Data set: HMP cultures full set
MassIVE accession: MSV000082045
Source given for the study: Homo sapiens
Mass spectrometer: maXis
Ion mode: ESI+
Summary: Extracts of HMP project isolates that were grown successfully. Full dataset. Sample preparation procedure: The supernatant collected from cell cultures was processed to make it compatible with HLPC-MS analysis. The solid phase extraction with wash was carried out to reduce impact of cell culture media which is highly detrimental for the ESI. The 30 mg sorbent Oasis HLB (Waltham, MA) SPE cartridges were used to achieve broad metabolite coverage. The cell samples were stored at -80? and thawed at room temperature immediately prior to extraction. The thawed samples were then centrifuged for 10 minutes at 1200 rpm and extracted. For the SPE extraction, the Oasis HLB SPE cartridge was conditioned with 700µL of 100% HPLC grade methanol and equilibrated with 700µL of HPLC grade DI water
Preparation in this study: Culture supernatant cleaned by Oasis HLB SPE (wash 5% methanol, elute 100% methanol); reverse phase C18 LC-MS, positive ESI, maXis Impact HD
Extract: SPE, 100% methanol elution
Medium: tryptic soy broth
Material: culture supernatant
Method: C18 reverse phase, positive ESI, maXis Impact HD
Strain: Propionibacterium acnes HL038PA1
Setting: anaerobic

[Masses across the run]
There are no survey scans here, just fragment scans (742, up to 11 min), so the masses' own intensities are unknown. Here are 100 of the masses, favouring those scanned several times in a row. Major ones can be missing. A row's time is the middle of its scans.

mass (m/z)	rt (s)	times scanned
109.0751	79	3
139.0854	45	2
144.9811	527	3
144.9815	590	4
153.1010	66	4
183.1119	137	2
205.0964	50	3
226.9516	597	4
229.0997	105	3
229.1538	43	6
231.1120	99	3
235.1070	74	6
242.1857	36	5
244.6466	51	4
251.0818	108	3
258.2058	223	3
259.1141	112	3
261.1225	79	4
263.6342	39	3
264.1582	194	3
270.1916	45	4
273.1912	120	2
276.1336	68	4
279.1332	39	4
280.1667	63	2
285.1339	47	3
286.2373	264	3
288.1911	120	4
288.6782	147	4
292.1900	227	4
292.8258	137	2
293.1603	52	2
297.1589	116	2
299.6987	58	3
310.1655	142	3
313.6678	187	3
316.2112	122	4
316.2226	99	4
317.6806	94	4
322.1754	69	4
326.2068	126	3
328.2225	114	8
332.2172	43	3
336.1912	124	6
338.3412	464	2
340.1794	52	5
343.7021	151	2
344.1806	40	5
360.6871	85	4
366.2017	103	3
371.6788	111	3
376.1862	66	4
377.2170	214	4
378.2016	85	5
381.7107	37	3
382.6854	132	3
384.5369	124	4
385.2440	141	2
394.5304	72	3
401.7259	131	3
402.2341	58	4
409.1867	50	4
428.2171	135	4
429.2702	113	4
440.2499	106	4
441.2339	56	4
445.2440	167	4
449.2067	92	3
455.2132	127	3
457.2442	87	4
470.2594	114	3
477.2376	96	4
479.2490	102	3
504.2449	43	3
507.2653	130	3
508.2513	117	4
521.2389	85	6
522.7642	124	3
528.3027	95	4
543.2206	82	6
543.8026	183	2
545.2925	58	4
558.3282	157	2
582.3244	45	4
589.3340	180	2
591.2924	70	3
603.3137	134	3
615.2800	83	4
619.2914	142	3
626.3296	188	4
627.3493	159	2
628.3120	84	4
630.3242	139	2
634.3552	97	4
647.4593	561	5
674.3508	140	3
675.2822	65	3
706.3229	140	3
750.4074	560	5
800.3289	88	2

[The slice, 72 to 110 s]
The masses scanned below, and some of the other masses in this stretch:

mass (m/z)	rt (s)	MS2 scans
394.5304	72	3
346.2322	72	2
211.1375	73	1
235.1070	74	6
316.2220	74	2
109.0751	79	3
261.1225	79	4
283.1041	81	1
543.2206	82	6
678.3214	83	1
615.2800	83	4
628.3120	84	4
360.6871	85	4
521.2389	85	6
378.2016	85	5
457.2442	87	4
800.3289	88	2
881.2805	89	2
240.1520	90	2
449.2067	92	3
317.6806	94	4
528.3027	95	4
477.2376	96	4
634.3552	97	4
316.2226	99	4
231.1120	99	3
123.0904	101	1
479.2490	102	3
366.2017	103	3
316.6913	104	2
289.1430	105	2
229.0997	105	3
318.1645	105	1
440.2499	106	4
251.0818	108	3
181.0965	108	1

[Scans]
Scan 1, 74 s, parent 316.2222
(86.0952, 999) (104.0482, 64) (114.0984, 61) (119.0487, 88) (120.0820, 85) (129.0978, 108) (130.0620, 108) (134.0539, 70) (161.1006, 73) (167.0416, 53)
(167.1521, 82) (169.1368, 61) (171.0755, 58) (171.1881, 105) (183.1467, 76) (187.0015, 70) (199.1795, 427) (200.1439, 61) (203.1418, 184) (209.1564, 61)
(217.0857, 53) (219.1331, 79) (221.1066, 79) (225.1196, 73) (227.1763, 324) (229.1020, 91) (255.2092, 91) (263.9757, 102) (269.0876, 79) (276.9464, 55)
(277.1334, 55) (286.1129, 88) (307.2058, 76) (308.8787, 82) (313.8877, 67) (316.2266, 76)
Ion C15H30N3O4+, likely [M+H]+ of C15H29N3O4; structure open. A better scan would help confirm this. Estimated probability 0.74.
Possible structures for C15H29N3O4 [M+H]+ (probability):
- Leu-Leu-Ala, CC(C)CC(N)C(=O)NC(CC(C)C)C(=O)NC(C)C(=O)O (15%)
- Ile-Ile-Ala, CCC(C)C(N)C(=O)NC(C(=O)NC(C)C(=O)O)C(C)CC (8%)
- Ile-Leu-Ala, CCC(C)C(N)C(=O)NC(CC(C)C)C(=O)NC(C)C(=O)O (7%)
- Leu-Ile-Ala, CCC(C)C(NC(=O)C(N)CC(C)C)C(=O)NC(C)C(=O)O (6%)
- Leu-Ala-Leu, CC(C)CC(N)C(=O)NC(C)C(=O)NC(CC(C)C)C(=O)O (4%)
- something else (60%)
Annotated peaks:
- 227.1763 C12H23N2O2+
- 219.1331 C9H19N2O4+
- 203.1418 C14H19O+
- 200.1439 C14H18N+
- 199.1795 C11H23N2O+
- 171.0755 C7H11N2O3+
- 119.0487 C8H7O+
- 104.0482 C7H6N+
- 86.0952 C5H12N+

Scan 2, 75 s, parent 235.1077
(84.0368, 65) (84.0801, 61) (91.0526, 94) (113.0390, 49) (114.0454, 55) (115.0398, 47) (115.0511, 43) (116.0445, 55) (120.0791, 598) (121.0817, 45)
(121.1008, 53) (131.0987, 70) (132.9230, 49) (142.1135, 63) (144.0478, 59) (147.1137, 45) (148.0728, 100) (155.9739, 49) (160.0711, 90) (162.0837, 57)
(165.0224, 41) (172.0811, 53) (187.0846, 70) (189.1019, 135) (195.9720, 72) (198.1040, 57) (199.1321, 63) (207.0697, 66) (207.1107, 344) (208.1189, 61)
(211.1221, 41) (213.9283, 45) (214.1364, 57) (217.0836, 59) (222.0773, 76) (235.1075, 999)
Ion C12H15N2O3+, likely [M+H]+ of C12H14N2O3; structure open.

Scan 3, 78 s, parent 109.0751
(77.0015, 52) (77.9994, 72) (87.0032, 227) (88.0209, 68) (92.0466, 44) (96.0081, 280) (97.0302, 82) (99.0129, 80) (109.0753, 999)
Ion formula probably C6H9N2+. A better scan would help confirm this.

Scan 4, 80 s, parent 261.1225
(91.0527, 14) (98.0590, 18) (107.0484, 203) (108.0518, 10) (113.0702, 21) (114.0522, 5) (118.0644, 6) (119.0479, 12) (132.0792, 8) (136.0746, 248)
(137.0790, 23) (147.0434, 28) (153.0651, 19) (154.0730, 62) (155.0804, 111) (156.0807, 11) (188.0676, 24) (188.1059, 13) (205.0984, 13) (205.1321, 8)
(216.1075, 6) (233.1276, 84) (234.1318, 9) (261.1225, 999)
[M+H]+ of C14H16N2O3. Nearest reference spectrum cyclo(tyrosyl-prolyl), c1cc(CC2N=C(O)C3CCCN3C2=O)ccc1O; the fit is partial, so an isomer is as likely. (Carboxylic acids and derivatives).
Annotated peaks:
- 261.1225 C14H17N2O3+ (precursor)
- 233.1276 C13H17N2O2+
- 188.1059 C12H14NO+
- 155.0804 C7H11N2O2+
- 154.0730 C7H10N2O2+•
- 153.0651 C7H9N2O2+
- 147.0434 C9H7O2+
- 136.0746 C8H10NO+
- 119.0479 C8H7O+
- 118.0644 C8H8N+
- 113.0702 C5H9N2O+
- 107.0484 C7H7O+
- 98.0590 C5H8NO+
- 91.0527 C7H7+

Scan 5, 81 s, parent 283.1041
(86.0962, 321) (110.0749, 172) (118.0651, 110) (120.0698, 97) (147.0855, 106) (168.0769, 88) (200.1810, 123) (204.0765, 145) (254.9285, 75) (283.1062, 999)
Elutes with scan 4, and together they fit one molecule, C14H16N2O3, as [M+H]+ there and [M+Na]+ here. [M+Na]+ of C14H16N2O3; a weak lead is cyclo(tyrosyl-prolyl), O=C1NC(Cc2ccc(O)cc2)C(=O)N2CCCC12 or something close to it. Another ion of the same compound would help confirm this. Estimated probability 0.68.
Annotated peaks:
- 283.1062 C14H16N2NaO3+ (precursor)
- 204.0765 C13H11NNa+
- 168.0769 C10H11NNa+
- 118.0651 C8H8N+
- 86.0962 C5H12N+

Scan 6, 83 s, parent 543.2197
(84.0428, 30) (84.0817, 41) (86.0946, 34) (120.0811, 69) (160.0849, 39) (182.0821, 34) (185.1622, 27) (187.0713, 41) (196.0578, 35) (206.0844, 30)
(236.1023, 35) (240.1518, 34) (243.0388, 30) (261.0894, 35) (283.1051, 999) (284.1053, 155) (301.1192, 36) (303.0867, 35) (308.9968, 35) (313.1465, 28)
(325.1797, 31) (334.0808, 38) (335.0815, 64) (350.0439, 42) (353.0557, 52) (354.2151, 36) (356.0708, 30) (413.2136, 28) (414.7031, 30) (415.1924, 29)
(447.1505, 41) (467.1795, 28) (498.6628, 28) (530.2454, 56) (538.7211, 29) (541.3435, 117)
Comes out with scan 4, and the two masses fit one molecule, C14H16N2O3, as [M+H]+ there and [2M+Na]+ here. The ion is then C28H32N4NaO6+.
Annotated peaks:
- 120.0811 C8H10N+
- 84.0817 C5H10N+

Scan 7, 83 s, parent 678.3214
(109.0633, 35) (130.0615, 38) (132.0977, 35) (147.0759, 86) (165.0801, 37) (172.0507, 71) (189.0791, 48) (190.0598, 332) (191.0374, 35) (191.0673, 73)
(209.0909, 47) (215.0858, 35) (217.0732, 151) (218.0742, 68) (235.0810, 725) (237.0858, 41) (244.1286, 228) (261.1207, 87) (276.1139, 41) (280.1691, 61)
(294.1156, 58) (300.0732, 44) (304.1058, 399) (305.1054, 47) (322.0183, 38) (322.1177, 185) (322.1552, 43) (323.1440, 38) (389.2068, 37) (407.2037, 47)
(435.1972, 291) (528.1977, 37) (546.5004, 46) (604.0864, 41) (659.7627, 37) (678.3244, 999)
Ion formula probably C29H44N9O10+. Estimated probability 0.84.
Annotated peaks:
- 678.3244 C29H44N9O10+ (precursor)
- 280.1691 C19H22NO+
- 217.0732 C12H11NO3+•
- 209.0909 C10H13N2O3+
- 191.0673 C7H7N6O+
- 190.0598 C9H8N3O2+
- 172.0507 C9H6N3O+
- 147.0759 C5H11N2O3+
- 130.0615 C4H8N3O2+

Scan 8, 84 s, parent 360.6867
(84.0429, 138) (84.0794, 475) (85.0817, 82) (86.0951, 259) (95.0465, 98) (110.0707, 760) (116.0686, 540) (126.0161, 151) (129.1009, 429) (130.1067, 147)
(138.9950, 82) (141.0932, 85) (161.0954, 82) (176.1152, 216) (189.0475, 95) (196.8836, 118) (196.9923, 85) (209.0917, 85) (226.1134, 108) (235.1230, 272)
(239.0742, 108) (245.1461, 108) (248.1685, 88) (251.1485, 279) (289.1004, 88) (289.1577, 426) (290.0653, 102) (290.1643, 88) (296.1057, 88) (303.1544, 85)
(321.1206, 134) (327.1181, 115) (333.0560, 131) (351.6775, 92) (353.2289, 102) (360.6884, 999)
Low-mass fragments fit 86.0951 C5H12N+, 84.0794 C5H10N+. No confident formula. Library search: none.

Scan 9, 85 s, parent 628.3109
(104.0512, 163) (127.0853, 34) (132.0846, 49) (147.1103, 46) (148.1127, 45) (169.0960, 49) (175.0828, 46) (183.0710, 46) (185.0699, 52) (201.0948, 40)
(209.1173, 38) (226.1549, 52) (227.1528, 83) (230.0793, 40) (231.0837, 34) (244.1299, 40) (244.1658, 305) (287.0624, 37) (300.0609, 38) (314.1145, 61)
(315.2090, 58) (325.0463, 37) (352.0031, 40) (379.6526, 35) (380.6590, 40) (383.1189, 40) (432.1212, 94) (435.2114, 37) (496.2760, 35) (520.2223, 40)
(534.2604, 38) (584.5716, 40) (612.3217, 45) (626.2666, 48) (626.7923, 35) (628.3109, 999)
Ion C27H46N7O8S+, likely [M+H]+ of C27H45N7O8S; structure open. Estimated probability 0.90. Class: Polypeptides. A better scan would help confirm this.
Possible structures for C27H45N7O8S [M+H]+ (probability):
- CSCCC(NC(=O)C(C)NC(=O)C1CCC(=O)N1)C(=O)NC(C)C(=O)N1CCCC1C(=O)NC(CCCCN)C(=O)O (in silico) (18%)
- something else (82%)
Annotated peaks:
- 628.3109 C27H46N7O8S+ (precursor)
- 520.2223 C24H34N5O6S+
- 383.1189 C15H19N4O8+
- 244.1658 C11H22N3O3+
- 227.1528 C15H19N2+
- 226.1549 C11H20N3O2+
- 175.0828 C5H11N4O3+
- 169.0960 C8H13N2O2+
- 148.1127 C10H14N+
- 132.0846 C6H14NS+
- 127.0853 C6H11N2O+

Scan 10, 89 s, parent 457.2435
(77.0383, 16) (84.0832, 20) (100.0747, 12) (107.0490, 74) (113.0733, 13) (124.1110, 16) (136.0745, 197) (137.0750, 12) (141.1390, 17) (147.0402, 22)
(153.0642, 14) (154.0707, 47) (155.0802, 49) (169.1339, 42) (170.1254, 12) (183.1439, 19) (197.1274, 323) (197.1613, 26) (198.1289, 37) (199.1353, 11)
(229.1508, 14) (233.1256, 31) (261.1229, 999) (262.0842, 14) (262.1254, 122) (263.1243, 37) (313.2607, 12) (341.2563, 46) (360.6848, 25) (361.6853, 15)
[M+H]+ of C24H32N4O5; a weak lead is Mabetailiamide, CC(C)C1NC(=O)C2CCCN2C(=O)C(Cc2ccc(O)cc2)NC(=O)C2CCCN2C1=O or something close to it. Estimated probability 0.59. Class: Carboxylic acids and derivatives.
Annotated peaks:
- 341.2563 C22H33N2O+
- 261.1229 C14H17N2O3+
- 197.1274 C10H17N2O2+
- 169.1339 C9H17N2O+
- 155.0802 C7H11N2O2+
- 154.0707 C4H12NO5+
- 136.0745 C8H10NO+
- 107.0490 C7H7O+

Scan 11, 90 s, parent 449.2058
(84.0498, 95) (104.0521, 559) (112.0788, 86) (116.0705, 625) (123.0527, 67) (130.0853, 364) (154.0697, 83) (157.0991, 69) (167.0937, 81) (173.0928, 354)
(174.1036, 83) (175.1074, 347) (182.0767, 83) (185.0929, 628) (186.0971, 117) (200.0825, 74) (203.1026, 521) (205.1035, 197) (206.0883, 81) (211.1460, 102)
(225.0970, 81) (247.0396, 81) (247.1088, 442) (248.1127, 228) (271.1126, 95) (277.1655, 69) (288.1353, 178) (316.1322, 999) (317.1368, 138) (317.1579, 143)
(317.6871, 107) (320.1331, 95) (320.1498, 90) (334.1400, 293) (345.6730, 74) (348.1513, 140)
[M+H]+ of C18H32N4O7S; probably CSCCC(NC(=O)C(NC(=O)C(N)C(C)O)C(C)O)C(=O)N1CCCC1C(=O)O or a near isomer. Estimated probability 0.75. Class: Carboxylic acids and derivatives.
Annotated peaks:
- 320.1331 C17H22NO3S+
- 316.1322 C13H22N3O4S+
- 248.1127 C10H18NO6+
- 247.1088 C10H19N2O3S+
- 211.1460 C16H19+
- 205.1035 C13H17S+
- 203.1026 C8H15N2O4+
- 185.0929 C8H13N2O3+
- 182.0767 C4H12N3O5+
- 175.1074 C7H15N2O3+
- 173.0928 C7H13N2O3+
- 154.0697 C4H12NO5+
- 130.0853 C6H12NO2+
- 116.0705 C5H10NO2+
- 104.0521 C4H10NS+

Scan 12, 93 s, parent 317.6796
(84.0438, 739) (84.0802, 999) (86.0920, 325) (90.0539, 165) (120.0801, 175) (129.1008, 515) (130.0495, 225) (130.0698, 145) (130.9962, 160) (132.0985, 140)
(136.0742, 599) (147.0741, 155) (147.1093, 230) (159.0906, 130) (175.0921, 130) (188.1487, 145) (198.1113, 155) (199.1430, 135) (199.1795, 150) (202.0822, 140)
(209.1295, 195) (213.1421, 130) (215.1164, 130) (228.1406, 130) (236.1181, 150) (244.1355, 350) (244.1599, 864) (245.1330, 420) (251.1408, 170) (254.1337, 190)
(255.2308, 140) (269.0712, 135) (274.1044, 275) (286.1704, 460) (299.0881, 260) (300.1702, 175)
Low-mass fragments fit 90.0539 C3H8NO2+, 84.0802 C5H10N+, 84.0438 C4H6NO+. No confident formula. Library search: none.

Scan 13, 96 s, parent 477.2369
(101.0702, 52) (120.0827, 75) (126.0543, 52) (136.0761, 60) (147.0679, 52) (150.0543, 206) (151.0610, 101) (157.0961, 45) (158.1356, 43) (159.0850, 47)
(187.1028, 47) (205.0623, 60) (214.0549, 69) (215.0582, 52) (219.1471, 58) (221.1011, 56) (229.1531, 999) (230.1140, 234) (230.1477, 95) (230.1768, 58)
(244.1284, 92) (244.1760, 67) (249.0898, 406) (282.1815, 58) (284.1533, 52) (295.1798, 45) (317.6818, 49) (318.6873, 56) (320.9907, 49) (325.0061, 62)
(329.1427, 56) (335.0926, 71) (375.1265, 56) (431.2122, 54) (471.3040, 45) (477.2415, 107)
Ion C20H37N4O7S+, likely [M+H]+ of C20H36N4O7S; structure open. A better scan would help confirm this. Estimated probability 0.84.
Possible structures for C20H36N4O7S [M+H]+ (probability):
- CCC(C)C(NC(=O)C1CCCN1C(=O)C(CCS(C)=O)NC(=O)C(N)C(C)O)C(=O)O (in silico) (7%)
- CC(C)CC(NC(=O)C1CCCN1C(=O)C(CCS(C)=O)NC(=O)C(N)C(C)O)C(=O)O (in silico) (3%)
- something else (90%)
Annotated peaks:
- 477.2415 C20H37N4O7S+ (precursor)
- 284.1533 C11H26NO5S+
- 282.1815 C14H24N3O3+
- 244.1284 C10H18N3O4+
- 230.1477 C10H20N3O3+
- 229.1531 C11H21N2O3+
- 219.1471 C13H19N2O+
- 205.0623 C7H13N2O3S+
- 157.0961 C7H13N2O2+
- 151.0610 C6H7N4O+
- 150.0543 C8H8NO2+
- 136.0761 C8H10NO+
- 126.0543 C6H8NO2+
- 120.0827 C5H14NS+
- 101.0702 C4H9N2O+

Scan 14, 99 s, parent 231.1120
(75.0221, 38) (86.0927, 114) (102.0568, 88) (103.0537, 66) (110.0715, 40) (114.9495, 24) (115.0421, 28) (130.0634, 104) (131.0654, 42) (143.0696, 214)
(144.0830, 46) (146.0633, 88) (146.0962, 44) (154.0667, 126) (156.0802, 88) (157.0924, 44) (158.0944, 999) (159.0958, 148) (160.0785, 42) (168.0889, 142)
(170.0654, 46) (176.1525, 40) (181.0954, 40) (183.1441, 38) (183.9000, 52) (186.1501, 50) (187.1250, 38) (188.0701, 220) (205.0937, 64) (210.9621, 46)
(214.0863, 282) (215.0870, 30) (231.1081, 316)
Composition C13H15N2O2+; not identified further. A better scan would help confirm this. Much of the strong signal is not assigned to this ion.

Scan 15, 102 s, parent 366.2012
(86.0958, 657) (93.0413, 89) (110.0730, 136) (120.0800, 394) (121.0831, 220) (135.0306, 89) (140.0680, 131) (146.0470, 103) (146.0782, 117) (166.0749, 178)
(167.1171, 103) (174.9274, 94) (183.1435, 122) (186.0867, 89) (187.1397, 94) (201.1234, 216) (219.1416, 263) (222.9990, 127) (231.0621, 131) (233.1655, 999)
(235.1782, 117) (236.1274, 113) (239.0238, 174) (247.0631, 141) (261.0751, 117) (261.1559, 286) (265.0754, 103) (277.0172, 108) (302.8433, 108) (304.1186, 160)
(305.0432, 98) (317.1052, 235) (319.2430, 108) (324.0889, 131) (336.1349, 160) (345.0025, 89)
Ion formula probably C18H28N3O5+. Estimated probability 0.61.
Possible structures for C18H27N3O5 [M+H]+ (probability):
- Leu-Phe-Ser, CC(C)CC(N)C(=O)NC(Cc1ccccc1)C(=O)NC(CO)C(=O)O (15%)
- Phe-Ile-Ser, CCC(C)C(NC(=O)C(N)Cc1ccccc1)C(=O)NC(CO)C(=O)O (10%)
- Phe-Leu-Ser, CC(C)CC(NC(=O)C(N)Cc1ccccc1)C(=O)NC(CO)C(=O)O (9%)
- Ile-Phe-Ser, CCC(C)C(N)C(=O)NC(Cc1ccccc1)C(=O)NC(CO)C(=O)O (7%)
- Leu-Ser-Phe, CC(C)CC(N)C(=O)NC(CO)C(=O)NC(Cc1ccccc1)C(=O)O (6%)
- something else (53%)
Annotated peaks:
- 236.1274 C13H18NO3+
- 235.1782 C14H23N2O+
- 233.1655 C14H21N2O+
- 201.1234 C9H17N2O3+
- 186.0867 C7H12N3O3+
- 167.1171 C9H15N2O+
- 146.0470 C8H6N2O+•
- 120.0800 C8H10N+
- 86.0958 C5H12N+

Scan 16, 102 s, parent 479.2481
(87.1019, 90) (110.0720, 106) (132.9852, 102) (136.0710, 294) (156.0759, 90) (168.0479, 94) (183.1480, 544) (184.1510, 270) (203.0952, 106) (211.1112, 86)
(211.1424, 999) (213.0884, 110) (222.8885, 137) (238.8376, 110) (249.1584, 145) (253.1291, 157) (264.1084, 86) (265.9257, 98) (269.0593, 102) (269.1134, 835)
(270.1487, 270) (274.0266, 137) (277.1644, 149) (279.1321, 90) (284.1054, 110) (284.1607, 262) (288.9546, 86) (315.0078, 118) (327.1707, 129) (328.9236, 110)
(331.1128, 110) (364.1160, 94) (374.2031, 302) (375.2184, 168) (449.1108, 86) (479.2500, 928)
Ion C23H35N4O7+, likely [M+H]+ of C23H34N4O7; structure open. Estimated probability 0.92. Class: Polypeptides. A better scan would help confirm this.
Annotated peaks:
- 479.2500 C23H35N4O7+ (precursor)
- 374.2031 C17H30N2O7+•
- 331.1128 C16H17N3O5+•
- 327.1707 C19H23N2O3+
- 284.1607 C13H22N3O4+
- 284.1054 C17H16O4+•
- 279.1321 C14H19N2O4+
- 270.1487 C17H20NO2+
- 269.1134 C12H17N2O5+
- 264.1084 C10H18NO7+
- 249.1584 C14H21N2O2+
- 213.0884 C12H11N3O+•
- 211.1424 C11H19N2O2+
- 211.1112 C15H15O+
- 183.1480 C10H19N2O+
- 156.0759 C6H10N3O2+
- 136.0710 C3H10N3O3+

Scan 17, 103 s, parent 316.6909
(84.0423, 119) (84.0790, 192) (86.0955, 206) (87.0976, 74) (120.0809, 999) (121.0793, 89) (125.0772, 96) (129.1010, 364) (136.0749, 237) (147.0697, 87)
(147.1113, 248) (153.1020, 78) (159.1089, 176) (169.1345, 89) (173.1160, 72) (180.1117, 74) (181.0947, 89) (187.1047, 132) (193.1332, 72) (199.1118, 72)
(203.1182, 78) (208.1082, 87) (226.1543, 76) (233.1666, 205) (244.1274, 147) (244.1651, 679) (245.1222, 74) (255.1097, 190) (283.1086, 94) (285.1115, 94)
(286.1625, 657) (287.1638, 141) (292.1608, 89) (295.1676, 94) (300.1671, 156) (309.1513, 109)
Low-mass fragments fit 86.0955 C5H12N+. No confident formula. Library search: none.

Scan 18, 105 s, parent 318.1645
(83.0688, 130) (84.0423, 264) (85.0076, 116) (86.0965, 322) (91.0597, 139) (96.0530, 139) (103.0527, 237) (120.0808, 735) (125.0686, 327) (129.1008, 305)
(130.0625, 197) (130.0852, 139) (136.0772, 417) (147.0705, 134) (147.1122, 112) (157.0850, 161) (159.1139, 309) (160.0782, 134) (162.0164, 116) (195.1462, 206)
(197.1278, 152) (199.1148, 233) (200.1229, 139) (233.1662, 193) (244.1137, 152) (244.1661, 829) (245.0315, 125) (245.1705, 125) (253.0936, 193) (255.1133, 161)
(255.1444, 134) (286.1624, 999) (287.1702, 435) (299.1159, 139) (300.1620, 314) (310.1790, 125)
Ion formula probably C13H24N3O6+. A better scan would help confirm this.

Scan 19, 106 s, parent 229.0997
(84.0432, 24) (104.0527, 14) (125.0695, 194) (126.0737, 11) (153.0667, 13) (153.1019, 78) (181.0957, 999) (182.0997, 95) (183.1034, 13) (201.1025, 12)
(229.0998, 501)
[M+H]+ of C10H16N2O2S; a weak lead is cyclo(methionylpropyl), CSCCC1NC(=O)C2CCCN2C1=O or something close to it. Estimated probability 0.60.
Annotated peaks:
- 229.0998 C10H17N2O2S+ (precursor)
- 181.0957 C9H13N2O2+
- 153.1019 C8H13N2O+
- 125.0695 C6H9N2O+

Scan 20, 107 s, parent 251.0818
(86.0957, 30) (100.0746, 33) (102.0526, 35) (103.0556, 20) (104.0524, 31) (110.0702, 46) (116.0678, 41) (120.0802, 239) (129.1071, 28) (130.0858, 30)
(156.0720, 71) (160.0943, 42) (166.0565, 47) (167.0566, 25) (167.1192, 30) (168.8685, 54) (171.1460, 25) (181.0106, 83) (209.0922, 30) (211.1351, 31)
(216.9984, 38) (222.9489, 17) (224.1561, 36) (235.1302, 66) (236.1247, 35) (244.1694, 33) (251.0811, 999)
Appears at about the same time as scan 19, and together they fit one molecule, C10H16N2O2S, as [M+H]+ there and [M+Na]+ here. The ion is then C10H16N2NaO2S+.

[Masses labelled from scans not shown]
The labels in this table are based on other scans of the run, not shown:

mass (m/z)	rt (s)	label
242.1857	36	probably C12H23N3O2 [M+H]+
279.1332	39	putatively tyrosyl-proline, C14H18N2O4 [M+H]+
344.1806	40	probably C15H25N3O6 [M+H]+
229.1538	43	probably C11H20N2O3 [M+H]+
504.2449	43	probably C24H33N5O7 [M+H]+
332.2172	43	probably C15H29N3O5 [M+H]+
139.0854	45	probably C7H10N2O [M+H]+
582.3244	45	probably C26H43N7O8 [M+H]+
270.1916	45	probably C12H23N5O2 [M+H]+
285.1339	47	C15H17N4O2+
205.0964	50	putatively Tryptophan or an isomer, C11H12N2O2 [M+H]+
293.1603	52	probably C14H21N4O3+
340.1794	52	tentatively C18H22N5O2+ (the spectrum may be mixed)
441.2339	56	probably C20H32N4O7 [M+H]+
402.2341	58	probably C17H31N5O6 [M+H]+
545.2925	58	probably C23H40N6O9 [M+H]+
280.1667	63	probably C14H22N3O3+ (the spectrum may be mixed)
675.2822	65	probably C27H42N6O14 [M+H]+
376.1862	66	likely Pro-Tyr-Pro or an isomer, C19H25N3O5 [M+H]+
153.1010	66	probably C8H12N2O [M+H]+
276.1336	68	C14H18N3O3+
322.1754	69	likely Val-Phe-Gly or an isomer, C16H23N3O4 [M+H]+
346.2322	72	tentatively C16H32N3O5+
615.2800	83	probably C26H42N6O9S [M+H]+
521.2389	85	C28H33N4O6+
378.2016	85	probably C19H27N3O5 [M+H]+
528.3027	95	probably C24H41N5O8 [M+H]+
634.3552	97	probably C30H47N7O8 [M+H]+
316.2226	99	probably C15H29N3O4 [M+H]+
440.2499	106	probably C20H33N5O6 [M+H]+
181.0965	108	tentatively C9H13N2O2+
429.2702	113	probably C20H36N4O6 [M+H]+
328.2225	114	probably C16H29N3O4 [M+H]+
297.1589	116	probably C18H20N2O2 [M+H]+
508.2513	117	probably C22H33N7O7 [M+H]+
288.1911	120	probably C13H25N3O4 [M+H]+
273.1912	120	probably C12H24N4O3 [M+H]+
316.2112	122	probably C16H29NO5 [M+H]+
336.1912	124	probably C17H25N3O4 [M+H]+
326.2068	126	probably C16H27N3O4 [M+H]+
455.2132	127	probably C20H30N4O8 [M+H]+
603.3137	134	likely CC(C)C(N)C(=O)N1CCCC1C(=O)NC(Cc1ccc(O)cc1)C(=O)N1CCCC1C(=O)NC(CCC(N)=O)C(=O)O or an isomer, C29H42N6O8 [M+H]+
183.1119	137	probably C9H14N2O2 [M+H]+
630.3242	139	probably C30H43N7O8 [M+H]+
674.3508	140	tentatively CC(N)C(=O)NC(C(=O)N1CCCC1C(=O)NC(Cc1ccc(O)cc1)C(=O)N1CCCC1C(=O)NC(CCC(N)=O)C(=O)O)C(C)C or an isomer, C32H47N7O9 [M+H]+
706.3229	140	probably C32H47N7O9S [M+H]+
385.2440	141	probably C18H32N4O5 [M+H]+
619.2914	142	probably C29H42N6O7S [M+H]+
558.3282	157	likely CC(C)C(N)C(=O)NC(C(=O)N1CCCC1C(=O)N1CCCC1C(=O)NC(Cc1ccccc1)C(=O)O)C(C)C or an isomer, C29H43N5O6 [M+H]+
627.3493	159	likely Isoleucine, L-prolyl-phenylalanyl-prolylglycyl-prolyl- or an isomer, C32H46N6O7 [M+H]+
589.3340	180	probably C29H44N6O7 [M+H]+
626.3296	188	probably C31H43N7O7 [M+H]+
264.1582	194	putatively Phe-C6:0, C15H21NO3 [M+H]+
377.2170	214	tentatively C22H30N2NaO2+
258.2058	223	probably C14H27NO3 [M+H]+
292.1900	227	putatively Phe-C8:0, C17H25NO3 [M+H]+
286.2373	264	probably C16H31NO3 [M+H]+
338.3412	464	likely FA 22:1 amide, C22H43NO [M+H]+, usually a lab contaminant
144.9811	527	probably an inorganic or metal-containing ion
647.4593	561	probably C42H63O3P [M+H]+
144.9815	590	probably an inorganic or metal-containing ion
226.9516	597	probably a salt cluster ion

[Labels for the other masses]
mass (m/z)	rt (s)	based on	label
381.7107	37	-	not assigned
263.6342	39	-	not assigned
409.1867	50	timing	probably [2M+H]+ of the molecule that gives 205.0964 (putatively Tryptophan or an isomer)
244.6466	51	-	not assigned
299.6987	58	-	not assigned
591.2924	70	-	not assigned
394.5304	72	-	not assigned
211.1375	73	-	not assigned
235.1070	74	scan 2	probably C12H14N2O3 [M+H]+
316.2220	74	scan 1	probably C15H29N3O4 [M+H]+
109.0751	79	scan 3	tentatively C6H9N2+
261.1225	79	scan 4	tentatively cyclo(tyrosyl-prolyl) or an isomer, C14H16N2O3 [M+H]+
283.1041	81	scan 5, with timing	probably [M+Na]+ of the molecule that gives 261.1225 (tentatively cyclo(tyrosyl-prolyl) or an isomer)
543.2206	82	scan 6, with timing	probably [2M+Na]+ of the molecule that gives 261.1225 (tentatively cyclo(tyrosyl-prolyl) or an isomer)
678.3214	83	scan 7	tentatively C29H44N9O10+
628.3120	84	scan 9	probably C27H45N7O8S [M+H]+
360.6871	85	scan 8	not assigned
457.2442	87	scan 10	tentatively Mabetailiamide or an isomer, C24H32N4O5 [M+H]+
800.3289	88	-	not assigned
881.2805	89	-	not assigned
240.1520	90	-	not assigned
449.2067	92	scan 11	likely CSCCC(NC(=O)C(NC(=O)C(N)C(C)O)C(C)O)C(=O)N1CCCC1C(=O)O or an isomer, C18H32N4O7S [M+H]+
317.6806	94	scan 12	not assigned
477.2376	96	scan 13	probably C20H36N4O7S [M+H]+
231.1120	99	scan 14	probably C13H15N2O2+ (the spectrum may be mixed)
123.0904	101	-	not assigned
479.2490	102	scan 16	probably C23H34N4O7 [M+H]+
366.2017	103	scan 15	tentatively C18H28N3O5+
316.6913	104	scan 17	not assigned
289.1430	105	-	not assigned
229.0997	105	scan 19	tentatively cyclo(methionylpropyl) or an isomer, C10H16N2O2S [M+H]+
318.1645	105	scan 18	tentatively C13H24N3O6+
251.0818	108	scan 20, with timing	probably [M+Na]+ of the molecule that gives 229.0997 (tentatively cyclo(methionylpropyl) or an isomer)
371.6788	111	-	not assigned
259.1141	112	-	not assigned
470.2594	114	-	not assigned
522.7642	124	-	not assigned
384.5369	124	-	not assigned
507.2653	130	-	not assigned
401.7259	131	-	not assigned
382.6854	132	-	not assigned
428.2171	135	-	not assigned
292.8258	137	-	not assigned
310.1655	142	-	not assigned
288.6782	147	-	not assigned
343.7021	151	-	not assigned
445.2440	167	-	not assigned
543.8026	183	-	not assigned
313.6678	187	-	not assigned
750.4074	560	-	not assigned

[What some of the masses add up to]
- At 50 s, 2 masses probably come from one molecule, putatively Tryptophan or an isomer (C11H12N2O2): 205.0964 [M+H]+ and 409.1867 [2M+H]+.
- At 79 s, 3 masses probably come from one molecule, tentatively cyclo(tyrosyl-prolyl) or an isomer (C14H16N2O3): 261.1225 [M+H]+, 283.1041 [M+Na]+ and 543.2206 [2M+Na]+.
- At 105 s, 2 masses probably come from one molecule, tentatively cyclo(methionylpropyl) or an isomer (C10H16N2O2S): 229.0997 [M+H]+ and 251.0818 [M+Na]+.